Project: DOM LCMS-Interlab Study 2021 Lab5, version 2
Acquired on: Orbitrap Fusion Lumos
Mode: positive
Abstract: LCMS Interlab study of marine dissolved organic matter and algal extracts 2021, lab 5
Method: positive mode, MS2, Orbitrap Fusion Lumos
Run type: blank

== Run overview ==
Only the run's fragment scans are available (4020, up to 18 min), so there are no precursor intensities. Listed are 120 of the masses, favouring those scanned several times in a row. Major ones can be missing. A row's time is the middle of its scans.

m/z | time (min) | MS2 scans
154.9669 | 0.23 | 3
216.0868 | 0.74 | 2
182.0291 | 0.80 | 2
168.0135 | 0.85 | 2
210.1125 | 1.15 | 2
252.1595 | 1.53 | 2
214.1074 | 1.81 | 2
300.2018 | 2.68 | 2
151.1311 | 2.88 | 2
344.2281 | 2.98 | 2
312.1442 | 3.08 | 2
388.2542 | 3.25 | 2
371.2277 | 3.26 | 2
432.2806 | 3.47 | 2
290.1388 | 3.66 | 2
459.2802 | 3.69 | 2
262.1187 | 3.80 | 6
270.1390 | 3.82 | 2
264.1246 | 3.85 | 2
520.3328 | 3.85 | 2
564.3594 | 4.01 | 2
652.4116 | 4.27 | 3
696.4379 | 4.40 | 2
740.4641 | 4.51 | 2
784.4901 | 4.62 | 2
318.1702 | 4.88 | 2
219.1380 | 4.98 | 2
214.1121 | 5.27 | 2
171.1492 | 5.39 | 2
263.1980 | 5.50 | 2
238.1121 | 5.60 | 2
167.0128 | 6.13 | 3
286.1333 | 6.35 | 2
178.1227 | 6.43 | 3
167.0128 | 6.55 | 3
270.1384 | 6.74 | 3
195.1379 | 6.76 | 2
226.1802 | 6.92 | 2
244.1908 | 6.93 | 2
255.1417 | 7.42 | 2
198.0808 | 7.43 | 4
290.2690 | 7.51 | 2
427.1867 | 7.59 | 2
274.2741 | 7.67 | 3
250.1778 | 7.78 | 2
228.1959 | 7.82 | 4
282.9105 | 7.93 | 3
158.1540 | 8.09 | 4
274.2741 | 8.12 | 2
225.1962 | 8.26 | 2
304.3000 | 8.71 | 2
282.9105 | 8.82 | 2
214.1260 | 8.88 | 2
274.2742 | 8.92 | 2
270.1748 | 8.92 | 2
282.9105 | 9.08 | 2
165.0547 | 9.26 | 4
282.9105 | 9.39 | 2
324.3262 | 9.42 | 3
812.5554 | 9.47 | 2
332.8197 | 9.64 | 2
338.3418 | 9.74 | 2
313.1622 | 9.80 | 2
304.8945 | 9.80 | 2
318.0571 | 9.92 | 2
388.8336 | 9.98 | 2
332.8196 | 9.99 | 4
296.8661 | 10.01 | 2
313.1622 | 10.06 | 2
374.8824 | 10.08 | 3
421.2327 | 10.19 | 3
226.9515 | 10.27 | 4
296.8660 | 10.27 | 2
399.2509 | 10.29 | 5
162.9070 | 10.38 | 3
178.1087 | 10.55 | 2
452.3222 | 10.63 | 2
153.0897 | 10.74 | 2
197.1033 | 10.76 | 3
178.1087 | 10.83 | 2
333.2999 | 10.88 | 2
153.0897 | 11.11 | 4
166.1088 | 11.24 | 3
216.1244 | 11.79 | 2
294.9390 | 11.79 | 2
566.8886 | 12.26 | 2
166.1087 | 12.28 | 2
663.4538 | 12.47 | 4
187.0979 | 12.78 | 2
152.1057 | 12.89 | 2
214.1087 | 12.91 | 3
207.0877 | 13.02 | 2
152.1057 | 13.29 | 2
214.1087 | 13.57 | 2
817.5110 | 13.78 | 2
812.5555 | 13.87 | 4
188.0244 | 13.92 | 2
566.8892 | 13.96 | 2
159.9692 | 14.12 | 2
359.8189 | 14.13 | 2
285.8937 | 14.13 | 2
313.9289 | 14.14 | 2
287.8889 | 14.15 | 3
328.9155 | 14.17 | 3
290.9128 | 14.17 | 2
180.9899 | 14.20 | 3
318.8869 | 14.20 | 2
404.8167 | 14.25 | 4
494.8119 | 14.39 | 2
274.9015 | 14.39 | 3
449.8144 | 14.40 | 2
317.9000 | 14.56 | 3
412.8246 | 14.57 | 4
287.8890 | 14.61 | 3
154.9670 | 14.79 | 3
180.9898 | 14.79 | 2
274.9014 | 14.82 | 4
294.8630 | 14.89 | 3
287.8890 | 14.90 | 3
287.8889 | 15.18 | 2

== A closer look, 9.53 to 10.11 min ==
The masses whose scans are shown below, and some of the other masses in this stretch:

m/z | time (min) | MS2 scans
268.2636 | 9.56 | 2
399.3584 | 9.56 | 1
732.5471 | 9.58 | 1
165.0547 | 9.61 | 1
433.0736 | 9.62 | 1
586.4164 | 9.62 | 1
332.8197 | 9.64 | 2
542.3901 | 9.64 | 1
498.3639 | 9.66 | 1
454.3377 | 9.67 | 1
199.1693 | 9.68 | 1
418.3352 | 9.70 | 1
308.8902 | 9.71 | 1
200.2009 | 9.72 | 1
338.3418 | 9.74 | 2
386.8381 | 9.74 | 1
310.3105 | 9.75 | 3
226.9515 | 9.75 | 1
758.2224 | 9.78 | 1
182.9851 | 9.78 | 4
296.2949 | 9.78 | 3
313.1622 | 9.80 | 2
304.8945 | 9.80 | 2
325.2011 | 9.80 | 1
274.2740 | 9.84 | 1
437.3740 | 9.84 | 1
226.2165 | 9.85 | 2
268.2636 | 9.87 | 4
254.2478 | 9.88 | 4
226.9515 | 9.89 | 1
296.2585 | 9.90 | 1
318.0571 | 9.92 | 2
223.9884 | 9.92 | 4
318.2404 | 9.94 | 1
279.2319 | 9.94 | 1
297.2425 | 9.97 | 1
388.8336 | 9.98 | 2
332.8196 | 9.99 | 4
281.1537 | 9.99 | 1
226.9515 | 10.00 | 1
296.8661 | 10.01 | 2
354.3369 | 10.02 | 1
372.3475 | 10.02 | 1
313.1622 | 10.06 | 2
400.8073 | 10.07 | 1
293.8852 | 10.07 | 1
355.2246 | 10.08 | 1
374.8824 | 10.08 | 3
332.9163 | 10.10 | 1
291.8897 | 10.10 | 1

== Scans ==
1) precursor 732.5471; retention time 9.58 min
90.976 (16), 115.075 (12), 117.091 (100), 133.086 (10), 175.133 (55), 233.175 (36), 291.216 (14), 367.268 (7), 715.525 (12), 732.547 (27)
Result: Assigned ions: 291.216 C15H31O5+, 233.175 C12H25O4+, 175.133 C9H19O3+, 133.086 C6H13O3+, 117.091 C6H13O2+, 115.075 C6H11O2+. [M+NH4]+ of C36H74O13; best candidate, uncertain: PPG (12), CC(O)COC(C)COC(C)COC(C)COC(C)COC(C)COC(C)COC(C)COC(C)COC(C)COC(C)COC(C)CO. Class: Organooxygen compounds.
Chance of each structure for C36H74O13 [M+NH4]+:
  PPG (12), CC(O)COC(C)COC(C)COC(C)COC(C)COC(C)COC(C)COC(C)COC(C)COC(C)COC(C)COC(C)CO 65%
  other 35%

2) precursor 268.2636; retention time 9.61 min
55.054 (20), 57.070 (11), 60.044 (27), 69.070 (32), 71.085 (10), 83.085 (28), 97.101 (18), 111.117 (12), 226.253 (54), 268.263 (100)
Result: Peaks explained: 226.253 C15H32N+, 83.085 C6H11+, 69.070 C5H9+. Ion formula probably C17H34NO+.

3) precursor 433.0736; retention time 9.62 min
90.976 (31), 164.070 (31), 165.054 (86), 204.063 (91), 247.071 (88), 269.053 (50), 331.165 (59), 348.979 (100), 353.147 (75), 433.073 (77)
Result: Candidate ion formulas, none certain: C16H21N2O8S2+ 0.35.

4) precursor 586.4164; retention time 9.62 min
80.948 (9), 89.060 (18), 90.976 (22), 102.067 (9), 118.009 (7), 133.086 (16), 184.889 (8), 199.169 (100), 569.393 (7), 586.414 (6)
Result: Ion formula probably C28H60NO11+. This spectrum alone may not be enough to confirm it.
Chance of each structure for C28H56O11 [M+NH4]+:
  CCCCCCCCCC(=O)OCCOCCOCCOCCOCCOCCOCCOCCOCCO 46%
  other 54%

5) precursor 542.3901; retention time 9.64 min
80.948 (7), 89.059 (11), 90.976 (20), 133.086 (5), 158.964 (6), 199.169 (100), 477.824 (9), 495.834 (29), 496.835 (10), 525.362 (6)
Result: Candidate ion formulas, none certain: C26H56NO10+ 0.31. Small ions: 133.086 C6H13O3+, 89.059 C4H9O2+.

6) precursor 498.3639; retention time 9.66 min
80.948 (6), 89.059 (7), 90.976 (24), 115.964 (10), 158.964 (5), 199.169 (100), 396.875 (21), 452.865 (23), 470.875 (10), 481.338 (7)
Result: Candidate ion formulas, none certain: C24H52NO9+ 0.11. Small ions: 89.059 C4H9O2+.

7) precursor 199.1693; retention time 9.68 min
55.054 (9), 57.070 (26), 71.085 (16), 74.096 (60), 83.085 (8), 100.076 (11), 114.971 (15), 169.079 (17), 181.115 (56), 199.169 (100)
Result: Fragments: 83.085 C6H11+, 71.085 C5H11+, 57.070 C4H9+, 55.054 C4H7+. Ion formula probably C12H23O2+.

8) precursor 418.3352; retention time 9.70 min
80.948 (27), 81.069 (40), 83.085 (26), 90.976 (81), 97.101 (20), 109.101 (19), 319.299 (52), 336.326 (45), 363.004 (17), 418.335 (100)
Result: Small ions: 109.101 C8H13+, 97.101 C7H13+, 83.085 C6H11+, 81.069 C6H9+.

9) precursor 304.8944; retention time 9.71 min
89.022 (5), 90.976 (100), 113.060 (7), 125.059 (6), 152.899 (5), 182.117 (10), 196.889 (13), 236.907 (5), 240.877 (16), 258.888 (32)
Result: Likely inorganic or metal-containing ion.

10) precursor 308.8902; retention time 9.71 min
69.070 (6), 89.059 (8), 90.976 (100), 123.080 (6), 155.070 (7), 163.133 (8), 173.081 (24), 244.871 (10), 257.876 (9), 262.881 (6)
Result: Small ions: 89.059 C4H9O2+, 69.070 C5H9+.

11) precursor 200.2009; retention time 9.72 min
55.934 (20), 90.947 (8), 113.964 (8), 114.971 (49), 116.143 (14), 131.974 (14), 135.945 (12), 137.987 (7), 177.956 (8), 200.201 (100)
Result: Ion C12H26NO+, likely [M+H]+ of C12H25NO; structure open.

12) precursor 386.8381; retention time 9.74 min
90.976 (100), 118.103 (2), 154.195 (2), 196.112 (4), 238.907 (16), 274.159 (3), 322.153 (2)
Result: Likely inorganic or metal-containing ion.

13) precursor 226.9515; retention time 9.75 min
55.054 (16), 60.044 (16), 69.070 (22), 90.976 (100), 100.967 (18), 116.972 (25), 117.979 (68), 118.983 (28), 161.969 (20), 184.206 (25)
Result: Likely salt cluster ion.

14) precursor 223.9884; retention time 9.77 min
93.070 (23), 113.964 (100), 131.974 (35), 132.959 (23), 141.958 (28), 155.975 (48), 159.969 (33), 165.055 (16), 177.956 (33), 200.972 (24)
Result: Likely inorganic or metal-containing ion.

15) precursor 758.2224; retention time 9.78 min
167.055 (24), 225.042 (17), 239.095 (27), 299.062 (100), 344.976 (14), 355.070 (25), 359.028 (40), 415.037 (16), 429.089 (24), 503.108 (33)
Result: Likely siloxane background ion.

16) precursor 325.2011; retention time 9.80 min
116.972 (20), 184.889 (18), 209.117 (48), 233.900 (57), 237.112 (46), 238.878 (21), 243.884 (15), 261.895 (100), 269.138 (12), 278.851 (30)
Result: Ion formula probably C18H29O5+. A better scan would help confirm this. Much of the strong signal is not assigned to this ion.

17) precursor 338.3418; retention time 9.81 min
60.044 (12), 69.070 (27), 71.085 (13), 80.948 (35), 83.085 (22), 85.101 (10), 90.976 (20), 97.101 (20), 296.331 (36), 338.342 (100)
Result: Assigned product ions: 296.331 C20H42N+, 69.070 C5H9+. Ion C22H44NO+, likely [M+H]+ of C22H43NO; structure open.

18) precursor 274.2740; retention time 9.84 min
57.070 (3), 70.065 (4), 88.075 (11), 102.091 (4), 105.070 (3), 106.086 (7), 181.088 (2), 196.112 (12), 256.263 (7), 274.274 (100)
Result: Assigned ions: 256.263 C16H34NO+, 57.070 C4H9+. Composition C16H36NO2+; not identified further. Class: Fatty Acyls.

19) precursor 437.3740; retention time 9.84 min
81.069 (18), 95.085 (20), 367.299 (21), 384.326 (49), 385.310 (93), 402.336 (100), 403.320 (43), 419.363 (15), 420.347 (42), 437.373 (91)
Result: Assigned product ions: 420.347 C26H46NO3+, 402.336 C26H44NO2+, 384.326 C26H42NO+. Level 4: C26H48N2O3 | [M+H]+.

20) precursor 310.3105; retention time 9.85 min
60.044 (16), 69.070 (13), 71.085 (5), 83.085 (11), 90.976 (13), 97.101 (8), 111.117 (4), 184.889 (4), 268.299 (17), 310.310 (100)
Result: Assigned product ions: 268.299 C18H38N+, 83.085 C6H11+, 69.070 C5H9+, 60.044 C2H6NO+. Composition C20H40NO+; not identified further.

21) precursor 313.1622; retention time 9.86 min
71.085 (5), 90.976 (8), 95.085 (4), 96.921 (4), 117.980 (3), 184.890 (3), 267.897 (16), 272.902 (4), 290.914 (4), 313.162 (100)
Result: Small ions: 95.085 C7H11+, 71.085 C5H11+.

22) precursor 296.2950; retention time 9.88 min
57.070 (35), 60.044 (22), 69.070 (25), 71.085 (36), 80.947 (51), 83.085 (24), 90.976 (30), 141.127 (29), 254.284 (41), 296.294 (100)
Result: Fragment formulas: 254.284 C17H36N+, 71.085 C5H11+. Composition C19H38NO+; not identified further.

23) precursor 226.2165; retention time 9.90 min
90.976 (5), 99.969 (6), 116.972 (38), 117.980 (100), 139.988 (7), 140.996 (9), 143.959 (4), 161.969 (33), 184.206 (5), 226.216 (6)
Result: Ion formula probably C14H28NO+. This spectrum alone may not be enough to confirm it. Much of the strong signal is not assigned to this ion.

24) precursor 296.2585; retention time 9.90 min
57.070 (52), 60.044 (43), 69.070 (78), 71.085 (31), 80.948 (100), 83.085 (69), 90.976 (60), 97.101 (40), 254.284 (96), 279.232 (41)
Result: Peaks explained: 83.085 C6H11+, 69.070 C5H9+. Composition C18H34NO2+; not identified further.

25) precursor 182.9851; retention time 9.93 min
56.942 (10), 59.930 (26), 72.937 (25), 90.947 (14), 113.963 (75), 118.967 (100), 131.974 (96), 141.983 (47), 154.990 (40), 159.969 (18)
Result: Likely inorganic or metal-containing ion.

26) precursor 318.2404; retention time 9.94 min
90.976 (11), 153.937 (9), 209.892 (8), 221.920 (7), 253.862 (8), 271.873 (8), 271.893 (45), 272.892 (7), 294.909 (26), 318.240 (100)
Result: Composition C18H33NNaO2+; not identified further. Another ion of the same compound would help confirm this.

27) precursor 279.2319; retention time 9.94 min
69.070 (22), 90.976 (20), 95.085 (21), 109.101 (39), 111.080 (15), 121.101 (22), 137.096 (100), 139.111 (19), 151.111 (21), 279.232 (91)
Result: Fragment formulas: 137.096 C9H13O+, 109.101 C8H13+. Composition C18H31O2+; not identified further.

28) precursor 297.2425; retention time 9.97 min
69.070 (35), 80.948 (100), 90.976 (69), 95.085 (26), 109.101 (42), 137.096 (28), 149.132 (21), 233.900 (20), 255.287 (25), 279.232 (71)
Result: Peaks explained: 279.232 C18H31O2+, 137.096 C9H13O+, 109.101 C8H13+, 69.070 C5H9+. Composition C18H33O3+; not identified further.

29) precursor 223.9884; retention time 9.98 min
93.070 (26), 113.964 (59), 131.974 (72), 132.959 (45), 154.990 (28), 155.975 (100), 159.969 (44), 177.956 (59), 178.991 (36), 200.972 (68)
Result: Likely inorganic or metal-containing ion.

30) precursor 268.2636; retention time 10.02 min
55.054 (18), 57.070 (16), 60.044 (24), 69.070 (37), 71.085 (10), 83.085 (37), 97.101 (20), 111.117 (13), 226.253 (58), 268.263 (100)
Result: Fragment formulas: 226.253 C15H32N+, 83.085 C6H11+, 69.070 C5H9+. Ion formula probably C17H34NO+.

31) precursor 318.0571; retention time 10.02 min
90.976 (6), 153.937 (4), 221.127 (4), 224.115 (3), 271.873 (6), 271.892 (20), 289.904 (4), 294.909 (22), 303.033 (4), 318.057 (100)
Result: Likely inorganic or metal-containing ion.

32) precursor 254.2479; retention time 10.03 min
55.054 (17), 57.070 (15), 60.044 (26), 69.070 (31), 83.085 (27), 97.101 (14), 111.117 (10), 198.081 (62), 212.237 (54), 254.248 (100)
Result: Assigned ions: 212.237 C14H30N+, 83.085 C6H11+, 69.070 C5H9+, 60.044 C2H6NO+, 57.070 C4H9+, 55.054 C4H7+. Composition C16H32NO+; not identified further.

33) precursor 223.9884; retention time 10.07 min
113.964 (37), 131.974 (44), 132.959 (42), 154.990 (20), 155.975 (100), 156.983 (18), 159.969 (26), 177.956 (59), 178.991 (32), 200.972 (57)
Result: Likely inorganic or metal-containing ion.

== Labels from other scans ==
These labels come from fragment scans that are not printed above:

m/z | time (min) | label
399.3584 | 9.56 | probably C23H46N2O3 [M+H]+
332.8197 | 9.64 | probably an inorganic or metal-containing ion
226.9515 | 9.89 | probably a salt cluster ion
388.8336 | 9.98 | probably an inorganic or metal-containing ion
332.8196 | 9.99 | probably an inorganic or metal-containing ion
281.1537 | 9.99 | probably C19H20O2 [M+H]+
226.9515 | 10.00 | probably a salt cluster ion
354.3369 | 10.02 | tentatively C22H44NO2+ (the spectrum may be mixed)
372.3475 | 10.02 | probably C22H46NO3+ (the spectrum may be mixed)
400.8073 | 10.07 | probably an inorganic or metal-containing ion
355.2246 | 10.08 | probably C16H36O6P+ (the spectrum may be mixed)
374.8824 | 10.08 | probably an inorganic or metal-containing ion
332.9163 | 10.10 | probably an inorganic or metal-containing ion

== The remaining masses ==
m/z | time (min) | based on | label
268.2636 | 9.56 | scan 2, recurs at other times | tentatively C17H34NO+ (perhaps background, or a peak's tail)
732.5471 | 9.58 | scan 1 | tentatively PPG (12), C36H74O13 [M+NH4]+, usually a lab contaminant
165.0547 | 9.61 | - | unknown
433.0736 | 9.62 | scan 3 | unknown
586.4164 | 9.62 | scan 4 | tentatively C28H60NO11+
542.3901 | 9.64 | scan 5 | unknown
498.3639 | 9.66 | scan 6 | unknown
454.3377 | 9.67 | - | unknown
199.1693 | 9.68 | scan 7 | tentatively C12H23O2+
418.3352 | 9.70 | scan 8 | unknown
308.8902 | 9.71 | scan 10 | unknown
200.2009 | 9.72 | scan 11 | probably C12H25NO [M+H]+
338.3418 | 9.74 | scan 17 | probably C22H43NO [M+H]+
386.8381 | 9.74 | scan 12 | probably an inorganic or metal-containing ion
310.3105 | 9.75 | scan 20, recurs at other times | C20H40NO+ (perhaps background, or a peak's tail)
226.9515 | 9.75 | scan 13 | probably a salt cluster ion
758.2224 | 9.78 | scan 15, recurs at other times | probably a siloxane background ion (perhaps background, or a peak's tail)
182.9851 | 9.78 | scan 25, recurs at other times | probably an inorganic or metal-containing ion (perhaps background, or a peak's tail)
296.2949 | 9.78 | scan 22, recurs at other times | C19H38NO+ (perhaps background, or a peak's tail)
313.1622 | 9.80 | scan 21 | unknown
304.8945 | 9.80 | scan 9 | probably an inorganic or metal-containing ion
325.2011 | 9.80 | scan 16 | tentatively C18H29O5+ (the spectrum may be mixed)
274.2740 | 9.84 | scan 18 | C16H36NO2+
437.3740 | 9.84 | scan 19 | probably C26H48N2O3 [M+H]+
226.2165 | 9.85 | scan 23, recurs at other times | tentatively C14H28NO+ (the spectrum may be mixed) (perhaps background, or a peak's tail)
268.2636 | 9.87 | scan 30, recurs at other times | tentatively C17H34NO+ (perhaps background, or a peak's tail)
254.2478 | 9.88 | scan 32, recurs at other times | C16H32NO+ (perhaps background, or a peak's tail)
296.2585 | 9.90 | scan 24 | C18H34NO2+
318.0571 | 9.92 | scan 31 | probably an inorganic or metal-containing ion
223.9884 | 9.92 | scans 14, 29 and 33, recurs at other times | probably an inorganic or metal-containing ion (perhaps background, or a peak's tail)
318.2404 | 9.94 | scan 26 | probably C18H33NNaO2+
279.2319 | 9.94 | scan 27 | C18H31O2+
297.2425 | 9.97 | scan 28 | C18H33O3+
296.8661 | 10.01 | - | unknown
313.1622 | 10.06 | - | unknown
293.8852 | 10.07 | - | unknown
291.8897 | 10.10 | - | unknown